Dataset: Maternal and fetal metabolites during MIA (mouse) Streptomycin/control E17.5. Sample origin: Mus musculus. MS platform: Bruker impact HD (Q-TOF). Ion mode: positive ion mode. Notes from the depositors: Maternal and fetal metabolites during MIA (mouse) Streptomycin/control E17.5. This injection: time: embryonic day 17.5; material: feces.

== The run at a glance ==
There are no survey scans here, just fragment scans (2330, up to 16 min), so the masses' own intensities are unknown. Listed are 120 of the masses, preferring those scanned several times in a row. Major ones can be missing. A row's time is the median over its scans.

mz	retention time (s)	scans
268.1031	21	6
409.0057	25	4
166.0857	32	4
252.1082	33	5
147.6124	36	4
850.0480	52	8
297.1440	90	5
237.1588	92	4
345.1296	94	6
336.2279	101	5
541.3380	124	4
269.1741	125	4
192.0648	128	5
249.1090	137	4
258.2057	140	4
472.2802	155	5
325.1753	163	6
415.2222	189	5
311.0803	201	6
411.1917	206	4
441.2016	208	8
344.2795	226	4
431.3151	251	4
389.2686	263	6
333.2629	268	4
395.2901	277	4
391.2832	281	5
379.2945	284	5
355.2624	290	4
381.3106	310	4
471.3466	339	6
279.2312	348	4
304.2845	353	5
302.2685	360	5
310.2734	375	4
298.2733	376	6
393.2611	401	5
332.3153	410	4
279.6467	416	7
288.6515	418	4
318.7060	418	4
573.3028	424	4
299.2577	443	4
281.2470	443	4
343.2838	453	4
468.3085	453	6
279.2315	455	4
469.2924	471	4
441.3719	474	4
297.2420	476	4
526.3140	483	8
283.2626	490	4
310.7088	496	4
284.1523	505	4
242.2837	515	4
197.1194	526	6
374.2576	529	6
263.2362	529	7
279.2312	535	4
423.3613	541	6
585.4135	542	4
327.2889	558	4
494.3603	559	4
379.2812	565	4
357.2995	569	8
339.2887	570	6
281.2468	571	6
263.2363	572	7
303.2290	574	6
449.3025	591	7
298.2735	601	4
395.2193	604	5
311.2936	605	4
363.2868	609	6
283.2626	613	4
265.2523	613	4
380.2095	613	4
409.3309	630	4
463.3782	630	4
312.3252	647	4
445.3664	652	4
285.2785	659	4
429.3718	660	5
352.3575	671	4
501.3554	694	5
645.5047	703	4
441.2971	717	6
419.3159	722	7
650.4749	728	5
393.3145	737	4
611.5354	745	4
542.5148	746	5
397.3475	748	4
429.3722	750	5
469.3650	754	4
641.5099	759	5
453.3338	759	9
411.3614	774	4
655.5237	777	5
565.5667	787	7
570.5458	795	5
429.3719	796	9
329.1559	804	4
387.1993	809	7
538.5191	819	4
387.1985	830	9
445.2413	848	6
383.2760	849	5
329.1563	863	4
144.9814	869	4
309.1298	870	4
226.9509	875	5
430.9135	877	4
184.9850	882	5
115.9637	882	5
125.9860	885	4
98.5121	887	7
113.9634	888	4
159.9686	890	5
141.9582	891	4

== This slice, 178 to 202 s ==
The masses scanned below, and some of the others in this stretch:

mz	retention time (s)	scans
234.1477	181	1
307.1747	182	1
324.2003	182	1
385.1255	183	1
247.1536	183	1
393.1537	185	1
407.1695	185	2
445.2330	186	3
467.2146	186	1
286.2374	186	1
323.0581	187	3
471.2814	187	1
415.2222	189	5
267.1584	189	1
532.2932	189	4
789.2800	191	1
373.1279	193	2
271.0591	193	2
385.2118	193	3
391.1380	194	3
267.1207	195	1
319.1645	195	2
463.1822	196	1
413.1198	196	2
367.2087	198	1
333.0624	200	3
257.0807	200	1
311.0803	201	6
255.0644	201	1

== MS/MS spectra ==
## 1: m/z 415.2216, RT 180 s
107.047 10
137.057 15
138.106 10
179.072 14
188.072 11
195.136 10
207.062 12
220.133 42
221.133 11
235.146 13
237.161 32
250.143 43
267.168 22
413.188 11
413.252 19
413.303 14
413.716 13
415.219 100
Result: No annotation.

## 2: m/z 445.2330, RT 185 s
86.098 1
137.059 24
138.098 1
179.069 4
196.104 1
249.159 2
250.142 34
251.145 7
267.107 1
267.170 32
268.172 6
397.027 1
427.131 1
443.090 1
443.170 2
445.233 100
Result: Tentatively JBIR-94, COc1cc(CCC(=O)NCCCCNC(=O)CCc2ccc(O)c(OC)c2)ccc1O (C24H32N2O6, [M+H]+). Estimated probability 0.65.
Peaks: 137.059: C8H9O2+; 249.159: C14H21N2O2+; 250.142: C14H20NO3+; 267.170: C14H23N2O3+; 445.233: precursor
Possible structures for C24H32N2O6 [M+H]+ (probability): JBIR-94, COc1cc(CCC(=O)NCCCCNC(=O)CCc2ccc(O)c(OC)c2)ccc1O (65%); none of these (35%)

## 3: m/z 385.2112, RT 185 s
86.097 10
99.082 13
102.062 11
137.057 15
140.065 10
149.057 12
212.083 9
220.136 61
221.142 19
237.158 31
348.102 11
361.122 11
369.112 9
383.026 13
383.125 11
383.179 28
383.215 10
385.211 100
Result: Ion formula probably C22H29N2O4+.

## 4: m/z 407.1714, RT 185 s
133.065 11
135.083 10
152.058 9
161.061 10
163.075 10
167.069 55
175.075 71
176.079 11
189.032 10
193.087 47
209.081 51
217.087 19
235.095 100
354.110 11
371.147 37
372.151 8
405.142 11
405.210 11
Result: Likely formula C21H26O8 ([M+H]+, ion C21H27O8+). Estimated probability 0.88.
Peaks: 163.075: C10H11O2+; 167.069: C9H11O3+; 175.075: C11H11O2+; 209.081: C11H13O4+; 235.095: C13H15O4+; 371.147: C21H23O6+ loss of 2 H2O

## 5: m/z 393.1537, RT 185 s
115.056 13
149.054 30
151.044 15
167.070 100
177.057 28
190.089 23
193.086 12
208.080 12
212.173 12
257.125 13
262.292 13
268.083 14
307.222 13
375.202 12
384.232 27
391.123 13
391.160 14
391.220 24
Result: Ion formula probably C20H25O8+. Some main peaks are unassigned, so the spectrum may be mixed.

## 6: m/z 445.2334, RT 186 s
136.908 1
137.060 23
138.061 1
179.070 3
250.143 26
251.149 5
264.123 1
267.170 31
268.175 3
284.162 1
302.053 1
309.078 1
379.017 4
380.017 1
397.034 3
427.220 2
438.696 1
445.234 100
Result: Tentatively JBIR-94, COc1cc(CCC(=O)NCCCCNC(=O)CCc2ccc(O)c(OC)c2)ccc1O (C24H32N2O6, [M+H]+). Estimated probability 0.64. Likely class: Phenols.
Peaks: 137.060: C8H9O2+; 179.070: C10H11O3+; 250.143: C14H20NO3+; 267.170: C14H23N2O3+; 427.220: C24H31N2O5+ loss of H2O; 445.234: precursor
Possible structures for C24H32N2O6 [M+H]+ (probability): JBIR-94, COc1cc(CCC(=O)NCCCCNC(=O)CCc2ccc(O)c(OC)c2)ccc1O (64%); none of these (36%)

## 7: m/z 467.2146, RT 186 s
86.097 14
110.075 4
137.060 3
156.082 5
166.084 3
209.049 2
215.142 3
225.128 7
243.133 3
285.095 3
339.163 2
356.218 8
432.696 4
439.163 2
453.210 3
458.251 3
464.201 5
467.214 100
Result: Appears at about the same time as scan 2, and together they fit one molecule, C24H32N2O6, as [M+H]+ there and [M+Na]+ here. Tentatively JBIR-94, COc1cc(CCC(=O)NCCCCNC(=O)CCc2ccc(O)c(OC)c2)ccc1O (C24H32N2O6, [M+Na]+). Another ion of the same compound would help confirm this. Estimated probability 0.61.
Peaks: 86.097: C5H12N+; 137.060: C8H9O2+; 166.084: C7H13NNaO2+; 215.142: C15H19O+; 225.128: C16H17O+; 243.133: C11H19N2O4+; 285.095: C14H16NNaO4+•; 467.214: precursor

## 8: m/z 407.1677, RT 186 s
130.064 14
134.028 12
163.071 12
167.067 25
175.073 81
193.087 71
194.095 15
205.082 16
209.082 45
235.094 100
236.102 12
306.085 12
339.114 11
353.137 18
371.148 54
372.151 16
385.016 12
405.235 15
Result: The ion is C21H27O8+. A better scan would help confirm this. Some main peaks are unassigned, so the spectrum may be mixed.

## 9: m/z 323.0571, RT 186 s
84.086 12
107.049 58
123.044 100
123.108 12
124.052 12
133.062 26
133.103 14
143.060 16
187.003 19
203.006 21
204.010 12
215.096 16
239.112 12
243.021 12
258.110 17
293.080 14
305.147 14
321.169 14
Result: By mass alone: 143.060 C9H7N2+, 123.044 C7H7O2+.

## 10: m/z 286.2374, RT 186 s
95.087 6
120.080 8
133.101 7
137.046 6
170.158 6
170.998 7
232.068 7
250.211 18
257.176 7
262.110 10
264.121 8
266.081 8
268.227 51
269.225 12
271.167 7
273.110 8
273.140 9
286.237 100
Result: The ion is C16H32NO3+.

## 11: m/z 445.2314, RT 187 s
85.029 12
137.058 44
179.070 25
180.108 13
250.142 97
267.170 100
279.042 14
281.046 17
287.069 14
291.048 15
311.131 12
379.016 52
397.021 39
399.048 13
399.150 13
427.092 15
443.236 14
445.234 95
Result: Ion formula probably C24H33N2O6+.

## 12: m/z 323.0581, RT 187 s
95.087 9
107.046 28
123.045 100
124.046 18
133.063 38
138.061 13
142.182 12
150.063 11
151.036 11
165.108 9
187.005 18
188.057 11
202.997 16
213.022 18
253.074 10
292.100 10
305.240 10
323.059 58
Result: The ion is C15H15O6S+. A better scan would help confirm this.

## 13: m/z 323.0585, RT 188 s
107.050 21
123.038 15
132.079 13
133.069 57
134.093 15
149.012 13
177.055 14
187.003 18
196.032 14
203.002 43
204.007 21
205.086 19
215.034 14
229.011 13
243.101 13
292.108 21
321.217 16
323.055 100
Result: Mass differences fit SO3 to 243.101.

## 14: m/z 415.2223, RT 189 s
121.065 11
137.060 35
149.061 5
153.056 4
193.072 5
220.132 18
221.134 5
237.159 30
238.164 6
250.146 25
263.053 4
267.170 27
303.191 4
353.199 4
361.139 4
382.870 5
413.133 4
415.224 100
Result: By mass alone: 121.065 C8H9O+.

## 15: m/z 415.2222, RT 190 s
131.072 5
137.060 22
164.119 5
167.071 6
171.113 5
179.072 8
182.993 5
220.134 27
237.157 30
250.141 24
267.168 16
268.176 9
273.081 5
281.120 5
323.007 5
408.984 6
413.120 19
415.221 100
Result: By mass alone: 171.113 C8H15N2O2+, 137.060 C8H9O2+.

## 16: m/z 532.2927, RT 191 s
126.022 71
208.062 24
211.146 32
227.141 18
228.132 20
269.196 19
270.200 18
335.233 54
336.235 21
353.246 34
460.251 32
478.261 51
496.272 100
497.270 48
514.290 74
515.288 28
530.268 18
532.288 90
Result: Mass differences fit 2 H2O to 496.272, 3 H2O to 478.261.

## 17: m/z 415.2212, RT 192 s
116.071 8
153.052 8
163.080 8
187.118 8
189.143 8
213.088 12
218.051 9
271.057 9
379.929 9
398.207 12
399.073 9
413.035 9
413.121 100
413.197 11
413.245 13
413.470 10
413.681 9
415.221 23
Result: By mass alone: 116.071 C5H10NO2+.

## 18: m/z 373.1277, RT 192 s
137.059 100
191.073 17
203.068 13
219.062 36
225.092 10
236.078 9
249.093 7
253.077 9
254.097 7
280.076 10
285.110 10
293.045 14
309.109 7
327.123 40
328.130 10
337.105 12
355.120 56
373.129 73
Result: Likely formula C20H20O7 ([M+H]+, ion C20H21O7+). A better scan would help confirm this. Estimated probability 0.82.
Peaks: 137.059: C8H9O2+; 293.045: C17H9O5+; 327.123: C19H19O5+ loss of CH2O2; 328.130: C19H20O5+•; 337.105: C20H17O5+ loss of 2 H2O; 373.129: precursor

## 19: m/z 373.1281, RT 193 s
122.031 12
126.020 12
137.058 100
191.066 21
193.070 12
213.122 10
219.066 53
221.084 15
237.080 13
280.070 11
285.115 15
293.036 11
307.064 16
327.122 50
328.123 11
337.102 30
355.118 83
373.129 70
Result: The ion is C20H21O7+. A better scan would help confirm this.

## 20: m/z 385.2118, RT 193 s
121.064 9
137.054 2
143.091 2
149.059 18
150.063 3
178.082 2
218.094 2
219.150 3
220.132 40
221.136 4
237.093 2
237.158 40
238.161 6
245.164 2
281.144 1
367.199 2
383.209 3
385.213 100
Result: The ion is C22H29N2O4+. Estimated probability 0.99.
Peaks: 121.064: C8H9O+; 149.059: C9H9O2+; 219.150: C13H19N2O+; 220.132: C13H18NO2+; 237.158: C13H21N2O2+; 245.164: C15H21N2O+; 367.199: C22H27N2O3+ loss of H2O; 385.213: precursor

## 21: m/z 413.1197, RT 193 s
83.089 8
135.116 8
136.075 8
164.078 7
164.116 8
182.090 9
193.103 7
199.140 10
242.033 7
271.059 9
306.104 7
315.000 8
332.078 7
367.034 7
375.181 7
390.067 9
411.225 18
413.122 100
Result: Ion formula probably C20H22NaO8+. A better scan would help confirm this.

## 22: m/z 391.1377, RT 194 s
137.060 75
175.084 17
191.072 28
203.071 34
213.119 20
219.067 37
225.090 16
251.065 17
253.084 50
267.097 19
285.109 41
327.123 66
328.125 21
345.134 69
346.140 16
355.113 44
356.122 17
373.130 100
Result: The ion is C20H23O8+.

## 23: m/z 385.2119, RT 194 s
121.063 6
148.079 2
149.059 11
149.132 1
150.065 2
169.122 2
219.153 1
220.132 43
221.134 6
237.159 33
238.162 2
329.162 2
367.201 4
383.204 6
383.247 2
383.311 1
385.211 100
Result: The ion is C22H29N2O4+. Estimated probability 0.99.
Peaks: 149.059: C9H9O2+; 220.132: C13H18NO2+; 237.159: C13H21N2O2+; 367.201: C22H27N2O3+ loss of H2O; 385.211: precursor

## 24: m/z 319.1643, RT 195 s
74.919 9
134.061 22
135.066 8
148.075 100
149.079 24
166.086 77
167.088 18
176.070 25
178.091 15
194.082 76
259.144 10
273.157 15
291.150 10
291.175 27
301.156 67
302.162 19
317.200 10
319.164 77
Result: Likely formula C17H22N2O4 ([M+H]+, ion C17H23N2O4+). A better scan would help confirm this. Estimated probability 0.77.
Peaks: 134.061: C8H8NO+; 148.075: C9H10NO+; 166.086: C9H12NO2+; 176.070: C10H10NO2+; 194.082: C10H12NO3+; 259.144: C15H19N2O2+ loss of C2H4O2; 319.164: precursor
Possible structures for C17H22N2O4 [M+H]+ (probability): CCc1c(Cc2[nH]c(C(=O)O)c(C)c2CC)[nH]c(C(=O)O)c1C (11%); none of these (89%)

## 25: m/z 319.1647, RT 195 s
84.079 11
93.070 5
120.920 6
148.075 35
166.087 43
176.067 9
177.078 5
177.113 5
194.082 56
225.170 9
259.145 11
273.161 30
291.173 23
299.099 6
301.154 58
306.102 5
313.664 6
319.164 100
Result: Likely formula C17H22N2O4 ([M+H]+, ion C17H23N2O4+). Estimated probability 0.82.
Peaks: 93.070: C7H9+; 148.075: C9H10NO+; 166.087: C9H12NO2+; 194.082: C10H12NO3+; 301.154: C17H21N2O3+ loss of H2O; 319.164: precursor
Possible structures for C17H22N2O4 [M+H]+ (probability): CCc1c(Cc2[nH]c(C(=O)O)c(C)c2CC)[nH]c(C(=O)O)c1C (14%); none of these (86%)

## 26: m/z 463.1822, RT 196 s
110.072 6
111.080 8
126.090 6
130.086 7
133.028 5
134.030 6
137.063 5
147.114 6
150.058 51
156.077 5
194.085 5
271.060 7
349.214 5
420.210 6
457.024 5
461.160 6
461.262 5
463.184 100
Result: Ion formula probably C24H28N2NaO6+. Another ion of the same compound would help confirm this.

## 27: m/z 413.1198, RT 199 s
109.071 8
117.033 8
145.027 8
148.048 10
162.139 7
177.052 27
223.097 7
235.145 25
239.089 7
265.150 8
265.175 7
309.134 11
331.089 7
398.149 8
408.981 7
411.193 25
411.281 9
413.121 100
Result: Likely formula C20H22O8 ([M+Na]+, ion C20H22NaO8+).

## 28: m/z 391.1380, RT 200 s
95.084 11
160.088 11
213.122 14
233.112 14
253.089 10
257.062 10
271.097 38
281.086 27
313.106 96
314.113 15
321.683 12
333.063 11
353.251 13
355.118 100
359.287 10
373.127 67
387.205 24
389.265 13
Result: Elutes with scan 27, and the two masses fit one molecule, C20H22O8, as [M+Na]+ there and [M+H]+ here. So this ion is probably C20H23O8+.
Peaks: 160.088: C11H12O+•; 271.097: C16H15O4+; 313.106: C18H17O5+ loss of C2H6O3; 314.113: C18H18O5+•; 355.118: C20H19O6+ loss of 2 H2O; 373.127: C20H21O7+ loss of H2O

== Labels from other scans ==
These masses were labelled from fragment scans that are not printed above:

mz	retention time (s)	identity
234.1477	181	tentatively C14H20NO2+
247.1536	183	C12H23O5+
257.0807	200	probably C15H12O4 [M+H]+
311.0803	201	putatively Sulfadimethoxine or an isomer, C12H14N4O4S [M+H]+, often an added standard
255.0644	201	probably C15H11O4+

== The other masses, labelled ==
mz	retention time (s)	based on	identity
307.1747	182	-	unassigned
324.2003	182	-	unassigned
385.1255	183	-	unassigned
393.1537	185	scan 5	tentatively C20H25O8+ (the spectrum may be mixed)
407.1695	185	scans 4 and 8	probably C21H26O8 [M+H]+
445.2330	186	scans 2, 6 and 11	tentatively JBIR-94, C24H32N2O6 [M+H]+
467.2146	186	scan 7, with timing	probably [M+Na]+ of the molecule that gives 445.2330 (tentatively JBIR-94)
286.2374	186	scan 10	probably C16H32NO3+
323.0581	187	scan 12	probably C15H15O6S+
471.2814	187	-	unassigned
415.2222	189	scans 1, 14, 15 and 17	unassigned
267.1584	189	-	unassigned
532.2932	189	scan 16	unassigned
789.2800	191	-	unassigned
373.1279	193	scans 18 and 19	probably C20H20O7 [M+H]+
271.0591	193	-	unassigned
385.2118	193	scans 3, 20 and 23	tentatively C22H29N2O4+
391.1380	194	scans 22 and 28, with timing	probably [M+H]+ of the molecule that gives 413.1198 (C20H22O8)
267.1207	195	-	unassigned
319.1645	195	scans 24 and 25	probably C17H22N2O4 [M+H]+
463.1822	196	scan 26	tentatively C24H28N2NaO6+
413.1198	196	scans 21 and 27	probably C20H22O8 [M+Na]+
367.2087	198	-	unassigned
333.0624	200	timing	probably [M+Na]+ of the molecule that gives 311.0803 (putatively Sulfadimethoxine or an isomer), often an added standard

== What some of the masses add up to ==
- At 186 s, 2 masses probably come from one molecule, tentatively JBIR-94 (C24H32N2O6): 445.2330 [M+H]+ and 467.2146 [M+Na]+.
- At 196 s, 2 masses probably come from one molecule, C20H22O8: 413.1198 [M+Na]+ and 391.1380 [M+H]+.
- At 201 s, 2 masses probably come from one molecule, putatively Sulfadimethoxine or an isomer (C12H14N4O4S), often an added standard: 311.0803 [M+H]+ and 333.0624 [M+Na]+.